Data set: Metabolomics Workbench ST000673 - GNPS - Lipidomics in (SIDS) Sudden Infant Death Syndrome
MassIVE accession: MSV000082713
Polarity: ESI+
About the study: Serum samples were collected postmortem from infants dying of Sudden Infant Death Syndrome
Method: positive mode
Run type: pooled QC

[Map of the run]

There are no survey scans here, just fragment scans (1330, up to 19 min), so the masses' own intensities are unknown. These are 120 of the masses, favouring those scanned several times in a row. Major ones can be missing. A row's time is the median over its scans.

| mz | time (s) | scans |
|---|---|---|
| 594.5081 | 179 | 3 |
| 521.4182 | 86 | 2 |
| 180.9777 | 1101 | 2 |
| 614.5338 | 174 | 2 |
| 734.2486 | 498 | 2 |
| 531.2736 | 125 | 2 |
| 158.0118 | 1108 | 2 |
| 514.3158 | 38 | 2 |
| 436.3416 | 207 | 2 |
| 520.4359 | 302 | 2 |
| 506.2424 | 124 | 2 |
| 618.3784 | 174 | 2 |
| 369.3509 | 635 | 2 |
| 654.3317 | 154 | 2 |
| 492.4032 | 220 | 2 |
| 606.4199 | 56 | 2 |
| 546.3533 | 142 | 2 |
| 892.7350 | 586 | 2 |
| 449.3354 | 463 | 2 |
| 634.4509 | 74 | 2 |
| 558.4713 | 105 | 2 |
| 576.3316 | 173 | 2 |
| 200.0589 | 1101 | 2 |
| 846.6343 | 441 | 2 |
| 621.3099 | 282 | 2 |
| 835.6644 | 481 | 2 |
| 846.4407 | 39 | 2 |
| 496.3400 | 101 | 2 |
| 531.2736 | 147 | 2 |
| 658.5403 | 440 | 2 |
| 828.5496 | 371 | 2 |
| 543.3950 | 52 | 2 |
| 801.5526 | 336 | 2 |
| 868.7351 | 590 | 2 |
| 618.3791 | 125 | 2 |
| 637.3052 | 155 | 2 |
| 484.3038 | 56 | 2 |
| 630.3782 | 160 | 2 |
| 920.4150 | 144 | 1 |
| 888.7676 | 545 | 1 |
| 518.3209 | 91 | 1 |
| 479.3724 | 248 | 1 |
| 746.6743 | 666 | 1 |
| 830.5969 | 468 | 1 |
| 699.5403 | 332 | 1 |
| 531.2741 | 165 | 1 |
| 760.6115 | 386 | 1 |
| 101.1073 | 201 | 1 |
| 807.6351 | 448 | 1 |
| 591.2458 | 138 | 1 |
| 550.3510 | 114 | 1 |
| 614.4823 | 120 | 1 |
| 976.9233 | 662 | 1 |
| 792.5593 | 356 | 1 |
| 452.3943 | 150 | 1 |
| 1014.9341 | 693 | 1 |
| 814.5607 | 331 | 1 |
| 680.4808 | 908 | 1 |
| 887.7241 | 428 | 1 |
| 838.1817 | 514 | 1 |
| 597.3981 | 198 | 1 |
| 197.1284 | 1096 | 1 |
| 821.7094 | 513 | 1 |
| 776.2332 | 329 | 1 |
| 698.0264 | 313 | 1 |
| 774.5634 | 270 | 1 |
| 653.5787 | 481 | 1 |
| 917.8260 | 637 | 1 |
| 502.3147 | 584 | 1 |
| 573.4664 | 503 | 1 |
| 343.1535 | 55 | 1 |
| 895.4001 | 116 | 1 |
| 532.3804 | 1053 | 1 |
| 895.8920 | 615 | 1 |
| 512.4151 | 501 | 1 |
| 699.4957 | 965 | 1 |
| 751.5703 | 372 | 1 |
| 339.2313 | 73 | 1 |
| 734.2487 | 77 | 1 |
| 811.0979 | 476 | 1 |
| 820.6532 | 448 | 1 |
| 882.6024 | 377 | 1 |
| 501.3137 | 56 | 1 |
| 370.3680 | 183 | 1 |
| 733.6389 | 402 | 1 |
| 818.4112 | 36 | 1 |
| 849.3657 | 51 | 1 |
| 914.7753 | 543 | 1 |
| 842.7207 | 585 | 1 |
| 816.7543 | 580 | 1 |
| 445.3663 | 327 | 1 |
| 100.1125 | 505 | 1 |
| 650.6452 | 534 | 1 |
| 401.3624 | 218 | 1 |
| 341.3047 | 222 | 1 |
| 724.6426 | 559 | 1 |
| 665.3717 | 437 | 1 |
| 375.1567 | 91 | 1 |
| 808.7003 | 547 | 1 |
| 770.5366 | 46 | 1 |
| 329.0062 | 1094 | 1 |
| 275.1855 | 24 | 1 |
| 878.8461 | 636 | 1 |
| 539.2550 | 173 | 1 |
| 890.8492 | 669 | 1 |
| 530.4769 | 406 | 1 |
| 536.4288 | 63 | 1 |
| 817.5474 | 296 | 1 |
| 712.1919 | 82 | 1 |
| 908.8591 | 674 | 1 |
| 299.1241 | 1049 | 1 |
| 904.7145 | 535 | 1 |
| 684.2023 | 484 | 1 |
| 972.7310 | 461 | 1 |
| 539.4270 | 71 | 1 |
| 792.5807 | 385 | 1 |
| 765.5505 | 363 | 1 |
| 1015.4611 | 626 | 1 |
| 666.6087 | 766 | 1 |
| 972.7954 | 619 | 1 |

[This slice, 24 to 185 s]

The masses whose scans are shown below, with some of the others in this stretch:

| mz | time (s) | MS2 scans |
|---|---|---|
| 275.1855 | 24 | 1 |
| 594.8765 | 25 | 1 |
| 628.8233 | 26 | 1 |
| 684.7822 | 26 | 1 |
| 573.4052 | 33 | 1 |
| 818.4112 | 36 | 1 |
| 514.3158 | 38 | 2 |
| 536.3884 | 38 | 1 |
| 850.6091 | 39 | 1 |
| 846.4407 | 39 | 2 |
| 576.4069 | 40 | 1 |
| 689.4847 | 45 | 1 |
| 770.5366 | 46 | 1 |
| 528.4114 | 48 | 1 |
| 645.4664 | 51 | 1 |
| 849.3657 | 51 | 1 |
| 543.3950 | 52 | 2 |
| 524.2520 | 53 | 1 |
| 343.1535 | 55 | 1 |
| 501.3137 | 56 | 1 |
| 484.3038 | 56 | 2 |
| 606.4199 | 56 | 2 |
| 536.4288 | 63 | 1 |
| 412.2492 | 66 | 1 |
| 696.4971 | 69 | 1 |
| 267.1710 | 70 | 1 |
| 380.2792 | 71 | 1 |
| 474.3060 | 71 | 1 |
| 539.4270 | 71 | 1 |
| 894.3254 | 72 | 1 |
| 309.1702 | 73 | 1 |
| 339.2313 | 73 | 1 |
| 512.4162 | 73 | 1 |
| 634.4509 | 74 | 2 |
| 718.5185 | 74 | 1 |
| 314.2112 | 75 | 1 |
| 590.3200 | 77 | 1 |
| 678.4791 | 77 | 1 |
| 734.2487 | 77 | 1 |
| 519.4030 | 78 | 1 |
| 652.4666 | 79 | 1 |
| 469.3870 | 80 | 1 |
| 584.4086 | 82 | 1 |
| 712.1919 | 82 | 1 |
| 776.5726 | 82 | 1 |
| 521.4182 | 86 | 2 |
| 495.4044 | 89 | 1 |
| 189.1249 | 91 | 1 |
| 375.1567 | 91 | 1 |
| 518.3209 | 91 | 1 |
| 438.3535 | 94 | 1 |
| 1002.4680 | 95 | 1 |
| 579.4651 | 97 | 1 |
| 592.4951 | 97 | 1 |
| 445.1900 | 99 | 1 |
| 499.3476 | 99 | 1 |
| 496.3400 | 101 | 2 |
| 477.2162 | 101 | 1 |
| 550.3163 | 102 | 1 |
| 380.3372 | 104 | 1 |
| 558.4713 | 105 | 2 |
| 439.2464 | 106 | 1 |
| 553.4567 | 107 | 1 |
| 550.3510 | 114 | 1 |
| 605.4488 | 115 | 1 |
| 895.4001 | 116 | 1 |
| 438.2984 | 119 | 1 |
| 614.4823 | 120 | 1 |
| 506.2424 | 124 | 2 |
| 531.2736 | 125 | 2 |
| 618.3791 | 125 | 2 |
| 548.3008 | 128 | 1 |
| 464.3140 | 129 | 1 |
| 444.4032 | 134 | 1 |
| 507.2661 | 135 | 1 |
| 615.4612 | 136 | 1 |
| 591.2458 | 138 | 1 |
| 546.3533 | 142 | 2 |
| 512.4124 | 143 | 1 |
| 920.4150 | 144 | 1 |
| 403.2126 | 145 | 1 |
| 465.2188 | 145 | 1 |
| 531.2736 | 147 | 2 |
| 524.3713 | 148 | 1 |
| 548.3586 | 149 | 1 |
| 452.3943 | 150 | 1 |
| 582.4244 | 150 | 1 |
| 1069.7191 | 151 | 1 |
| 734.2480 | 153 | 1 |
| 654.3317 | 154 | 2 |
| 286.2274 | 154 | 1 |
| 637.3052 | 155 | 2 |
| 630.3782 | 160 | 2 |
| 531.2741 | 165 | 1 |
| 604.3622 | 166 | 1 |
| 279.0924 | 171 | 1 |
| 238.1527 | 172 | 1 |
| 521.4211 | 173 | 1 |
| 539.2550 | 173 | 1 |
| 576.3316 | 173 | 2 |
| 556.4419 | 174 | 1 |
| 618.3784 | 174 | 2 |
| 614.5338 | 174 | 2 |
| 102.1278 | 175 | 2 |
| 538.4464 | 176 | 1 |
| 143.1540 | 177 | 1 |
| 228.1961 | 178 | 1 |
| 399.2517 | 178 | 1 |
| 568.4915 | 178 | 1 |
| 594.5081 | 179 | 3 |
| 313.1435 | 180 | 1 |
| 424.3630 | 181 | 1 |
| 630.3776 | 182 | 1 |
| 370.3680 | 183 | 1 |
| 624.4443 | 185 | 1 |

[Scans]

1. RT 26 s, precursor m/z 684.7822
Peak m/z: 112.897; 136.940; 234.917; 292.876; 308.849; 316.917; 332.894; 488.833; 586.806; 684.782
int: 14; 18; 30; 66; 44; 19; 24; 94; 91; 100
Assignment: Likely inorganic or metal-containing ion. Confidence 0.80.

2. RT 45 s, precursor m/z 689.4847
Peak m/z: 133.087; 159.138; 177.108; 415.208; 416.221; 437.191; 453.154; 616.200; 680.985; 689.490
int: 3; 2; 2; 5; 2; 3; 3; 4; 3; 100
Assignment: Low-mass fragments fit 133.087 C6H13O3+. No confident formula. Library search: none.

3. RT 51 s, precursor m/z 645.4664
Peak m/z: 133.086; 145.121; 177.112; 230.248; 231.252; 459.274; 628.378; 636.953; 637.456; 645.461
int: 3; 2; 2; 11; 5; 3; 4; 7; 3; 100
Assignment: Low-mass fragments fit 133.086 C6H13O3+. No confident formula. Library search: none.

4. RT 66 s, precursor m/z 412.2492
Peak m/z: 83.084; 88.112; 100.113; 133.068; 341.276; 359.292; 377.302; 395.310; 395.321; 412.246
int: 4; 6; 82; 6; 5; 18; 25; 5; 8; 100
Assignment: Low-mass fragments fit 100.113 C6H14N+, 88.112 C5H14N+. No confident formula. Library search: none.

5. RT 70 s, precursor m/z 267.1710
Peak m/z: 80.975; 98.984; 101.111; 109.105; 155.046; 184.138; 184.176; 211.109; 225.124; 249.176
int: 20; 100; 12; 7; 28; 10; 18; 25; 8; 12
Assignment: Precursor loses C4H8 to 211.109. Candidate ion formulas, none certain: C12H28O4P+, score 0.10. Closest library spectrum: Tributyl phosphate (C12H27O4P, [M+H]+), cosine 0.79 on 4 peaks; too weak to name it.

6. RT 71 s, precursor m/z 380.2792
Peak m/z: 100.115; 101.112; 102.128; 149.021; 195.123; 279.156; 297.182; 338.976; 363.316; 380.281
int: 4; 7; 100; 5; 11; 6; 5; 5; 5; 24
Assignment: Low-mass fragments fit 102.128 C6H16N+. Candidate ion formulas, none certain: C22H38NO4+, score 0.43. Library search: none.

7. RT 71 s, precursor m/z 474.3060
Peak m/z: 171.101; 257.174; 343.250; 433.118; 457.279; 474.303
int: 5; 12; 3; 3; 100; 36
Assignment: No confident formula. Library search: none.

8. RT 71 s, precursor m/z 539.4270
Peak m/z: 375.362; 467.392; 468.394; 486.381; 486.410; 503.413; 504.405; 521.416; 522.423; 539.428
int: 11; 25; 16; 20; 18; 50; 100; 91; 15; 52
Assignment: Best ion formula, uncertain: C30H60NaO6+.

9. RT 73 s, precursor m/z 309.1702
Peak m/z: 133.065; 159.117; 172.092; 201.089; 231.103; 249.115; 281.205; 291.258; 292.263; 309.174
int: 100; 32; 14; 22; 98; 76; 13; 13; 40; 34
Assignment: Candidate ion formulas, none certain: C18H21N4O+, score 0.53. The first would be C18H20N4O as [M+H]+. Under C18H21N4O+: fragment formulas: 159.117 C12H15+, 133.065 C9H9O+. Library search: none.

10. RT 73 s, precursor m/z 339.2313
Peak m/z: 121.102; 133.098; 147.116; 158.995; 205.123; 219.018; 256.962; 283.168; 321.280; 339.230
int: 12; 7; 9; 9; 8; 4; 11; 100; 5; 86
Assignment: Low-mass fragments fit 147.116 C11H15+. Candidate ion formulas, none certain: C23H31O2+, score 0.41. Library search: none.

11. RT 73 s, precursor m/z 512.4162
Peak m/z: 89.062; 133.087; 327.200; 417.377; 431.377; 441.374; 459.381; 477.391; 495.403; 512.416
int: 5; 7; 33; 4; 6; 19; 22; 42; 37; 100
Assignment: Best ion formula, uncertain: C26H58NO8+. A better scan would help confirm this.

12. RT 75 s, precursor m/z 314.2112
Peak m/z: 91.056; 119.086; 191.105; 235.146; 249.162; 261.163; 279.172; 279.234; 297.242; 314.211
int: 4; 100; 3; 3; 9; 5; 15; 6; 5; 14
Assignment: Low-mass fragments fit 119.086 C9H11+. Candidate ion formulas, none certain: C20H28NO2+, score 0.37. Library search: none.

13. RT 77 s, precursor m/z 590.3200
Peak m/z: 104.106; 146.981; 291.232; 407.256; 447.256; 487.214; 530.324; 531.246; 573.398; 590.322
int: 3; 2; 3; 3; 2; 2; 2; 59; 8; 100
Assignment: Likely the lipid LPC 22:6 (C30H50NO7P, [M+Na]+). Confidence 0.74.
Annotated peaks:
  104.106 C5H14NO+
  291.232 C19H31O2+
  531.246 C27H41NaO7P+ (loss of C3H9N)
  590.322 C30H50NNaO7P+ precursor

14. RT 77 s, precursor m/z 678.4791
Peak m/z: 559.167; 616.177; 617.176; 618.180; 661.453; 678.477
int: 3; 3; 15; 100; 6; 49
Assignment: Best ion formula, uncertain: C35H68NO11+. Much of the strong signal is not assigned to this ion.

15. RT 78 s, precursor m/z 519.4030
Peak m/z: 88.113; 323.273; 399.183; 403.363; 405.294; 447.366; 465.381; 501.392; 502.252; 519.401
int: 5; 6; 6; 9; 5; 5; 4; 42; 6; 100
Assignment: Precursor loses H2O to 501.392. Low-mass fragments fit 88.113 C5H14N+. No confident formula. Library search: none.

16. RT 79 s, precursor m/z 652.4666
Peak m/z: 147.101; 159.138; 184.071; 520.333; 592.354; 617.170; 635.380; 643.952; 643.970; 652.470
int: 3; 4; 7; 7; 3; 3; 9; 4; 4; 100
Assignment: Low-mass fragments fit 159.138 C9H19O2+. No confident formula. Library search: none.

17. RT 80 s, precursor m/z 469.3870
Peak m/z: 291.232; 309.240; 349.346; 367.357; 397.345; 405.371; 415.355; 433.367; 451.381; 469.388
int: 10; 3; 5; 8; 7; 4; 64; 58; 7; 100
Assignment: C28H53O5+; most likely C28H52O5 as [M+H]+. No structure assigned. Confidence 0.87.
Annotated peaks:
  349.346 C24H45O+ (loss of C4H8O4)
  367.357 C24H47O2+ (loss of C4H6O3)
  397.345 C28H45O+
  405.371 C27H49O2+ (loss of CH2O2 + H2O)
  415.355 C28H47O2+ (loss of 3 H2O)
  433.367 C28H49O3+ (loss of 2 H2O)
  451.381 C28H51O4+ (loss of H2O)
  469.388 C28H53O5+ precursor

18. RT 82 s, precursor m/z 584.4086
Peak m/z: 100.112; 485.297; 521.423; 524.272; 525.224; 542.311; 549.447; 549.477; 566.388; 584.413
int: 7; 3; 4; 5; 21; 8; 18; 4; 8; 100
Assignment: Low-mass fragments fit 100.112 C6H14N+. No confident formula. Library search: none.

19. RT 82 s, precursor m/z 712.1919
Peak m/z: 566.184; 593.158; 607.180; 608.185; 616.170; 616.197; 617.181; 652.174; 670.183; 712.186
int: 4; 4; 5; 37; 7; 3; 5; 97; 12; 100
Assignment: Precursor loses C2H2O to 670.183, C2H4O2 to 652.174. No confident formula. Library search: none.

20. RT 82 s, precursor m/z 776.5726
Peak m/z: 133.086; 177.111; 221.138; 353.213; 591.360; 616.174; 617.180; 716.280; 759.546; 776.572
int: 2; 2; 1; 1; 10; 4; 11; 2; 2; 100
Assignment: Best ion formula, uncertain: C38H82NO14+. The call may need more than this one scan.

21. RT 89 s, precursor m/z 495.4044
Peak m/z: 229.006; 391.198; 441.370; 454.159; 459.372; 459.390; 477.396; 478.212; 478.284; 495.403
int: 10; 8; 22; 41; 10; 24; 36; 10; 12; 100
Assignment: Best ion formula, uncertain: C30H55O5+.

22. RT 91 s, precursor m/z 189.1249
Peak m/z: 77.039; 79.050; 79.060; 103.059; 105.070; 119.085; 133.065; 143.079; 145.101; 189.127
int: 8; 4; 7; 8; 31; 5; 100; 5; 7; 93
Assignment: Low-mass fragments fit 145.101 C11H13+, 119.085 C9H11+. No confident formula. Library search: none.

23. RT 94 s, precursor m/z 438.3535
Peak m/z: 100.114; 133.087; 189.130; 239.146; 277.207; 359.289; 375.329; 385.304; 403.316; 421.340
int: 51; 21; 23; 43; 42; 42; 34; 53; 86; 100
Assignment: Precursor loses H2O + NH3 to 403.316. Low-mass fragments fit 133.087 C6H13O3+. No confident formula. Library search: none.

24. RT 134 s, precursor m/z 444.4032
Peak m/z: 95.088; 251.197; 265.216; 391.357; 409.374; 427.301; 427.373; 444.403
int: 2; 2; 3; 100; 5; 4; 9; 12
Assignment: Candidate ion formulas, none certain: C26H54NO4+, score 0.50. The first would be C26H50O4 as [M+NH4]+. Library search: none.

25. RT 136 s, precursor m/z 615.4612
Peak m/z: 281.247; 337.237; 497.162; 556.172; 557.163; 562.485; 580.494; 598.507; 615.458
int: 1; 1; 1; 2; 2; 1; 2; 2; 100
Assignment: Best ion formula, uncertain: C36H64NaO6+. Another ion of the same compound would help confirm this.

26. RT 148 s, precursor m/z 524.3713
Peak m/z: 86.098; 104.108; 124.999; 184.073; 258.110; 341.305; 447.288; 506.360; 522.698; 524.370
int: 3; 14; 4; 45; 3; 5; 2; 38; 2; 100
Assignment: LPC 18:0, C26H54NO7P, [M+H]+; lysophosphatidylcholine by its class-specific fragments.
Annotated peaks:
  104.108 C5H14NO+
  124.999 C2H6O4P+
  184.073 C5H15NO4P+
  258.110 C8H21NO6P+
  341.305 C21H41O3+ (loss of C5H14NO4P)
  447.288 C23H44O6P+
  506.360 C26H53NO6P+ (loss of H2O)
  524.370 C26H55NO7P+ precursor

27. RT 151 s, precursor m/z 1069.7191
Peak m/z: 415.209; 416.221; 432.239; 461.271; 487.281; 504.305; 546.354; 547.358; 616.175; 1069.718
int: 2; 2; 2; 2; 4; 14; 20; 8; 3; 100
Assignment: Appears at about the same time as scan 26, and together they fit one molecule, C26H54NO7P, as [M+H]+ there and [2M+Na]+ here. So this ion is probably C52H108N2NaO14P2+.

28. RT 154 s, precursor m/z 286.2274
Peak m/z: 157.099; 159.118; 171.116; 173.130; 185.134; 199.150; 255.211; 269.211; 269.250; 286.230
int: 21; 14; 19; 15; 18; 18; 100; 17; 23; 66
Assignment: Low-mass fragments fit 171.116 C13H15+. No confident formula. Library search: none.

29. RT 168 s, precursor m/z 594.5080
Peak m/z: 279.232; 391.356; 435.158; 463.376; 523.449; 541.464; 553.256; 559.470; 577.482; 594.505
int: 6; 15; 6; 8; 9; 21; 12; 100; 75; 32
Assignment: C36H68NO5+; most likely C36H64O5 as [M+NH4]+. No structure assigned. A better scan would help confirm this. Confidence 0.75.
Annotated peaks:
  279.232 C18H31O2+
  391.356 C26H47O2+
  463.376 C29H51O4+ (loss of C7H17NO)
  523.449 C36H59O2+
  541.464 C36H61O3+ (loss of 2 H2O + NH3)
  559.470 C36H63O4+ (loss of H2O + NH3)
  577.482 C36H65O5+ (loss of NH3)
  594.505 C36H68NO5+ precursor

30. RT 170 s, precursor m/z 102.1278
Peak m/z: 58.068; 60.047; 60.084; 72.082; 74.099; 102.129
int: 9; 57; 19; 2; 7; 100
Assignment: Best ion formula, uncertain: C6H16N+.

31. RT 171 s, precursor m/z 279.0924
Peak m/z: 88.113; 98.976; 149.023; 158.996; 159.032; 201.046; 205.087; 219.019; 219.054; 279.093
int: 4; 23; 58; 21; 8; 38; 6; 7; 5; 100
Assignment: Ion formula C18H16OP+; adduct and structure open.

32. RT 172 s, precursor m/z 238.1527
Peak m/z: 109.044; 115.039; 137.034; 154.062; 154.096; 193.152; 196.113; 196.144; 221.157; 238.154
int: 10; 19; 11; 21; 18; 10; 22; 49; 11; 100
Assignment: Precursor loses C2H2O to 196.144. No confident formula. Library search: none.

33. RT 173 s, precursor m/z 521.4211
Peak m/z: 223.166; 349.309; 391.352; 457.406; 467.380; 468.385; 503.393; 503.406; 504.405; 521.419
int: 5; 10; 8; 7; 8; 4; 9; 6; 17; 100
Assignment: Best ion formula, uncertain: C32H57O5+. A better scan would help confirm this.

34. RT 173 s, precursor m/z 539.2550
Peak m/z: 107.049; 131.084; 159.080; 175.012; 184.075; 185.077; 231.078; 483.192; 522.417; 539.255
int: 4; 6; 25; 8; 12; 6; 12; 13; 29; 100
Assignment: Precursor loses C4H8 to 483.192. No confident formula. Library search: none.

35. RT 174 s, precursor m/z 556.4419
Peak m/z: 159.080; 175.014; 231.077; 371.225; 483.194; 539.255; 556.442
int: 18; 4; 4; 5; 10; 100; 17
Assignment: Best ion formula, uncertain: C28H62NO9+. Much of the strong signal is not assigned to this ion.

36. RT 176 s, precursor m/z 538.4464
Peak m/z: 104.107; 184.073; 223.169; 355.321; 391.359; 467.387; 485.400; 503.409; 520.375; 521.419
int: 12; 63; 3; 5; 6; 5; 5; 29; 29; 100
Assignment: Precursor loses NH3 to 521.419, H2O + NH3 to 503.409. Low-mass fragments fit 104.107 C5H14NO+. No confident formula. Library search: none.

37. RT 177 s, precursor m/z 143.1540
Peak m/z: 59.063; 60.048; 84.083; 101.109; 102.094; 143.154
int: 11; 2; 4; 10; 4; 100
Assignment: Best ion formula, uncertain: C8H19N2+. Another ion of the same compound would help confirm this.

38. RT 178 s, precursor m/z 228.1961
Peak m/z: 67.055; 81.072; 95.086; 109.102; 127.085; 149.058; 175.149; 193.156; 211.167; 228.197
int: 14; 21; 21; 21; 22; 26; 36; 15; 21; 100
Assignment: Ion formula C13H26NO2+; adduct and structure open. A better scan would help confirm this.

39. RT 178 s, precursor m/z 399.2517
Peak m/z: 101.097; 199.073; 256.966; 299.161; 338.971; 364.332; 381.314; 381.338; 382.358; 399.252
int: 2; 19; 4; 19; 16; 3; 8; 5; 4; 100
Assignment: Tri(butoxyethyl)phosphate, CCCCOCCOP(=O)(OCCOCCCC)OCCOCCCC or a close isomer (C18H39O7P, [M+H]+).

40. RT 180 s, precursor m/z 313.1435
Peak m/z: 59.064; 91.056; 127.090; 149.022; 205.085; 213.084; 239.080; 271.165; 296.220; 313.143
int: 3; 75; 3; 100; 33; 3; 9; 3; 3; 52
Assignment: Likely Benzyl butyl phthalate, CCCCOC(=O)c1ccccc1C(=O)OCc1ccccc1 or a close isomer (C19H20O4, [M+H]+). Confidence 0.79. Likely class: Benzene and substituted derivatives. A better scan would help confirm this.
Annotated peaks:
  149.022 C8H5O3+ (loss of C11H16O)
  205.085 C12H13O3+ (loss of C7H8O)
  313.143 C19H21O4+ precursor

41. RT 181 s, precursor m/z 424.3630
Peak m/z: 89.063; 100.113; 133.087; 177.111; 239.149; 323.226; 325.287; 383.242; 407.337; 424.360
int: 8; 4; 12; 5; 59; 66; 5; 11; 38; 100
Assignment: Precursor loses NH3 to 407.337. Low-mass fragments fit 133.087 C6H13O3+. No confident formula. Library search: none.

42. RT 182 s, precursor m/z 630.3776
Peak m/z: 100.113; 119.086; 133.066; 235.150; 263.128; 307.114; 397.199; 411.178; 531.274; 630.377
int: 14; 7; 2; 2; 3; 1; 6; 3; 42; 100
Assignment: Low-mass fragments fit 119.086 C9H11+, 100.113 C6H14N+. Candidate ion formulas, none certain: C39H52NO6+, score 0.46; C32H57NO9P+, score 0.18. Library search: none.

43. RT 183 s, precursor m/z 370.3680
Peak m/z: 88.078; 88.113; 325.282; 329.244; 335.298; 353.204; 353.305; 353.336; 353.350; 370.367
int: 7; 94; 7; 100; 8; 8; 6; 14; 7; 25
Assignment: Ion formula C23H48NO2+; adduct and structure open. A better scan would help confirm this.

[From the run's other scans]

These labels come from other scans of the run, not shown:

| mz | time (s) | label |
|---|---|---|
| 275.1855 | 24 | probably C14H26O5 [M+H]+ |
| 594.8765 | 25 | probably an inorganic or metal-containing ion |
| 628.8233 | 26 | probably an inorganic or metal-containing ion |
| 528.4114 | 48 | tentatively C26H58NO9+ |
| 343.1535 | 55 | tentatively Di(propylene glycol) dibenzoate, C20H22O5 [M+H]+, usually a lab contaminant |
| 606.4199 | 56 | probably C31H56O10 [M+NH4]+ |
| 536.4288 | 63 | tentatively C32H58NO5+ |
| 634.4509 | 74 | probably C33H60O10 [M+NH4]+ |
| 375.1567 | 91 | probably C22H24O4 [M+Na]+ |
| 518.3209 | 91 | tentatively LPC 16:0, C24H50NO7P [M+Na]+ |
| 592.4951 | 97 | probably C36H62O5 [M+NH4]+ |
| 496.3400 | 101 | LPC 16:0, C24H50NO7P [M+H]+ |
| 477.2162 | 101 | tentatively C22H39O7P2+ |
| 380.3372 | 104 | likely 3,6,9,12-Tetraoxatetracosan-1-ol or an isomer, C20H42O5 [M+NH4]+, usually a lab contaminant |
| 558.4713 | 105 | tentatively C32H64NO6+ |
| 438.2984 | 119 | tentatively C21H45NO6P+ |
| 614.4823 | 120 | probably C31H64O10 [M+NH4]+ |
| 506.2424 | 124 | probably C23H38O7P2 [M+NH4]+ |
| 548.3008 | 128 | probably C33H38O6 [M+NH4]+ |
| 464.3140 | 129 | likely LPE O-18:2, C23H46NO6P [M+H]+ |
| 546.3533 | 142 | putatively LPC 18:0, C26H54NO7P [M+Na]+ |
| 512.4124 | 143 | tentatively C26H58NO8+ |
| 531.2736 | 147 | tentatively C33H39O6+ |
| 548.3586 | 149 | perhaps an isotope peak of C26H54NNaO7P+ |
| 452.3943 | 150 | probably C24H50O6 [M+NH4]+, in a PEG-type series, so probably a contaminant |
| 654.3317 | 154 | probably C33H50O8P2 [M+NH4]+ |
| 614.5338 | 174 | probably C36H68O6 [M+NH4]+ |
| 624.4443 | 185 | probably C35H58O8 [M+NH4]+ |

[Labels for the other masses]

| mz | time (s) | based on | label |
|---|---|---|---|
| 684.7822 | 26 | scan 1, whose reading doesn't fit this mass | unlabelled |
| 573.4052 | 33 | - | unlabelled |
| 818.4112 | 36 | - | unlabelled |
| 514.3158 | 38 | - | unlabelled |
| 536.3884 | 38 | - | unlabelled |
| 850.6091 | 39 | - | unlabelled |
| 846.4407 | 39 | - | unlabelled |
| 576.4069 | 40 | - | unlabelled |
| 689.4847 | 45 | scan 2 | unlabelled |
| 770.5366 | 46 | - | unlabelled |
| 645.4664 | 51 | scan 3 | unlabelled |
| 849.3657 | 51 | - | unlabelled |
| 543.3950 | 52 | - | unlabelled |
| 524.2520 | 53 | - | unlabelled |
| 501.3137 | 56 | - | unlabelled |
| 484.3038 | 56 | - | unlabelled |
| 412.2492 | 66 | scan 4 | unlabelled |
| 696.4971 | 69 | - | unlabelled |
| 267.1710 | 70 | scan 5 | unlabelled |
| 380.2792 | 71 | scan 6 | unlabelled |
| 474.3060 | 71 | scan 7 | unlabelled |
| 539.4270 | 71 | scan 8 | tentatively C30H60NaO6+ |
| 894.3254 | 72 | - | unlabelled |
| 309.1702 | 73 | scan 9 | unlabelled |
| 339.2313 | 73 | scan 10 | unlabelled |
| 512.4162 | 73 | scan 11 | tentatively C26H58NO8+ |
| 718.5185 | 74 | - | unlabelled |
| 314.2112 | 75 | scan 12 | unlabelled |
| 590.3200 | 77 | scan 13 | likely LPC 22:6, C30H50NO7P [M+Na]+ |
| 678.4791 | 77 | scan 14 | tentatively C35H68NO11+ (the spectrum may be mixed) |
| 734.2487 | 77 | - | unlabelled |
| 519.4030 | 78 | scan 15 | unlabelled |
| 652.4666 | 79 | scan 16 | unlabelled |
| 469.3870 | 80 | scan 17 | probably C28H52O5 [M+H]+ |
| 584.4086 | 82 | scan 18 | unlabelled |
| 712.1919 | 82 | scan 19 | unlabelled |
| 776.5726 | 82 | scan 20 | tentatively C38H82NO14+ |
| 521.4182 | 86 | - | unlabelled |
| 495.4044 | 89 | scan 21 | tentatively C30H55O5+ |
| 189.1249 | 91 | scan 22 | unlabelled |
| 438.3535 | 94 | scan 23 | unlabelled |
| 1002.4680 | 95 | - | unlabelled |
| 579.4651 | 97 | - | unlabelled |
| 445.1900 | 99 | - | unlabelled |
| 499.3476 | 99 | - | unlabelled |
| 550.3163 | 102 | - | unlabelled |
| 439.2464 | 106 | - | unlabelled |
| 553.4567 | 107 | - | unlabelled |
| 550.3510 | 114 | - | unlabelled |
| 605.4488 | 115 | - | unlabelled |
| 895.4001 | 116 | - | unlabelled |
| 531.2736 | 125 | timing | probably [M+H]+ of the molecule that gives 548.3008 (C33H38O6) |
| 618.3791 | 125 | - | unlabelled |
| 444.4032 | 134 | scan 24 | unlabelled |
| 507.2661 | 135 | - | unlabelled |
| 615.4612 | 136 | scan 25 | tentatively C36H64NaO6+ |
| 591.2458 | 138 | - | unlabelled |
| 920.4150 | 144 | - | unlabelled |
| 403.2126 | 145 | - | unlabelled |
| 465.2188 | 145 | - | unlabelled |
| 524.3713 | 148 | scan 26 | LPC 18:0, C26H54NO7P [M+H]+ |
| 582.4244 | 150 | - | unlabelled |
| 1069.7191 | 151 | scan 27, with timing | probably [2M+Na]+ of the molecule that gives 524.3713 (LPC 18:0) |
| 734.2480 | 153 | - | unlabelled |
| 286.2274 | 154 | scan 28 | unlabelled |
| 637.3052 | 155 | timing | probably [M+H]+ of the molecule that gives 654.3317 (C33H50O8P2) |
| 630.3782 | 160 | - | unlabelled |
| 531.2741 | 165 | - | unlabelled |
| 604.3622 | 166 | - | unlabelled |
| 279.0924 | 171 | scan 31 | probably C18H16OP+ |
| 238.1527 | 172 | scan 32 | unlabelled |
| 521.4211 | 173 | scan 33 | tentatively C32H57O5+ |
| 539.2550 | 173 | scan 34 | unlabelled |
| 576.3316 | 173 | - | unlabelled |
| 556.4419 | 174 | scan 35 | tentatively C28H62NO9+ (the spectrum may be mixed) |
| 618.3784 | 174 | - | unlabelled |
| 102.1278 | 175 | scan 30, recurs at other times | tentatively C6H16N+ (perhaps background, or a peak's tail) |
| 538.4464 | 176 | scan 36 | unlabelled |
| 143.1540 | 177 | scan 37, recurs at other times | tentatively C8H19N2+ (perhaps background, or a peak's tail) |
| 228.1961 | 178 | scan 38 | probably C13H26NO2+ |
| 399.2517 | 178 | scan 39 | likely Tri(butoxyethyl)phosphate or an isomer, C18H39O7P [M+H]+, usually a lab contaminant |
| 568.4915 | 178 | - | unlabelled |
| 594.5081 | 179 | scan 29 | probably C36H64O5 [M+NH4]+ |
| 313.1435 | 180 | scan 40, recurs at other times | likely Benzyl butyl phthalate or an isomer, C19H20O4 [M+H]+, usually a lab contaminant (perhaps background, or a peak's tail) |
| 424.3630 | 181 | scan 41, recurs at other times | unlabelled (perhaps background, or a peak's tail) |
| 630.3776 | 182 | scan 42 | unlabelled |
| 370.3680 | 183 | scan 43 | probably C23H48NO2+ |

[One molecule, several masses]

- At 128 s, 2 masses probably come from one molecule, C33H38O6: 548.3008 [M+NH4]+ and 531.2736 [M+H]+.
- At 148 s, 2 masses probably come from one molecule, LPC 18:0 (C26H54NO7P): 524.3713 [M+H]+ and 1069.7191 [2M+Na]+.
- At 154 s, 2 masses probably come from one molecule, C33H50O8P2: 654.3317 [M+NH4]+ and 637.3052 [M+H]+.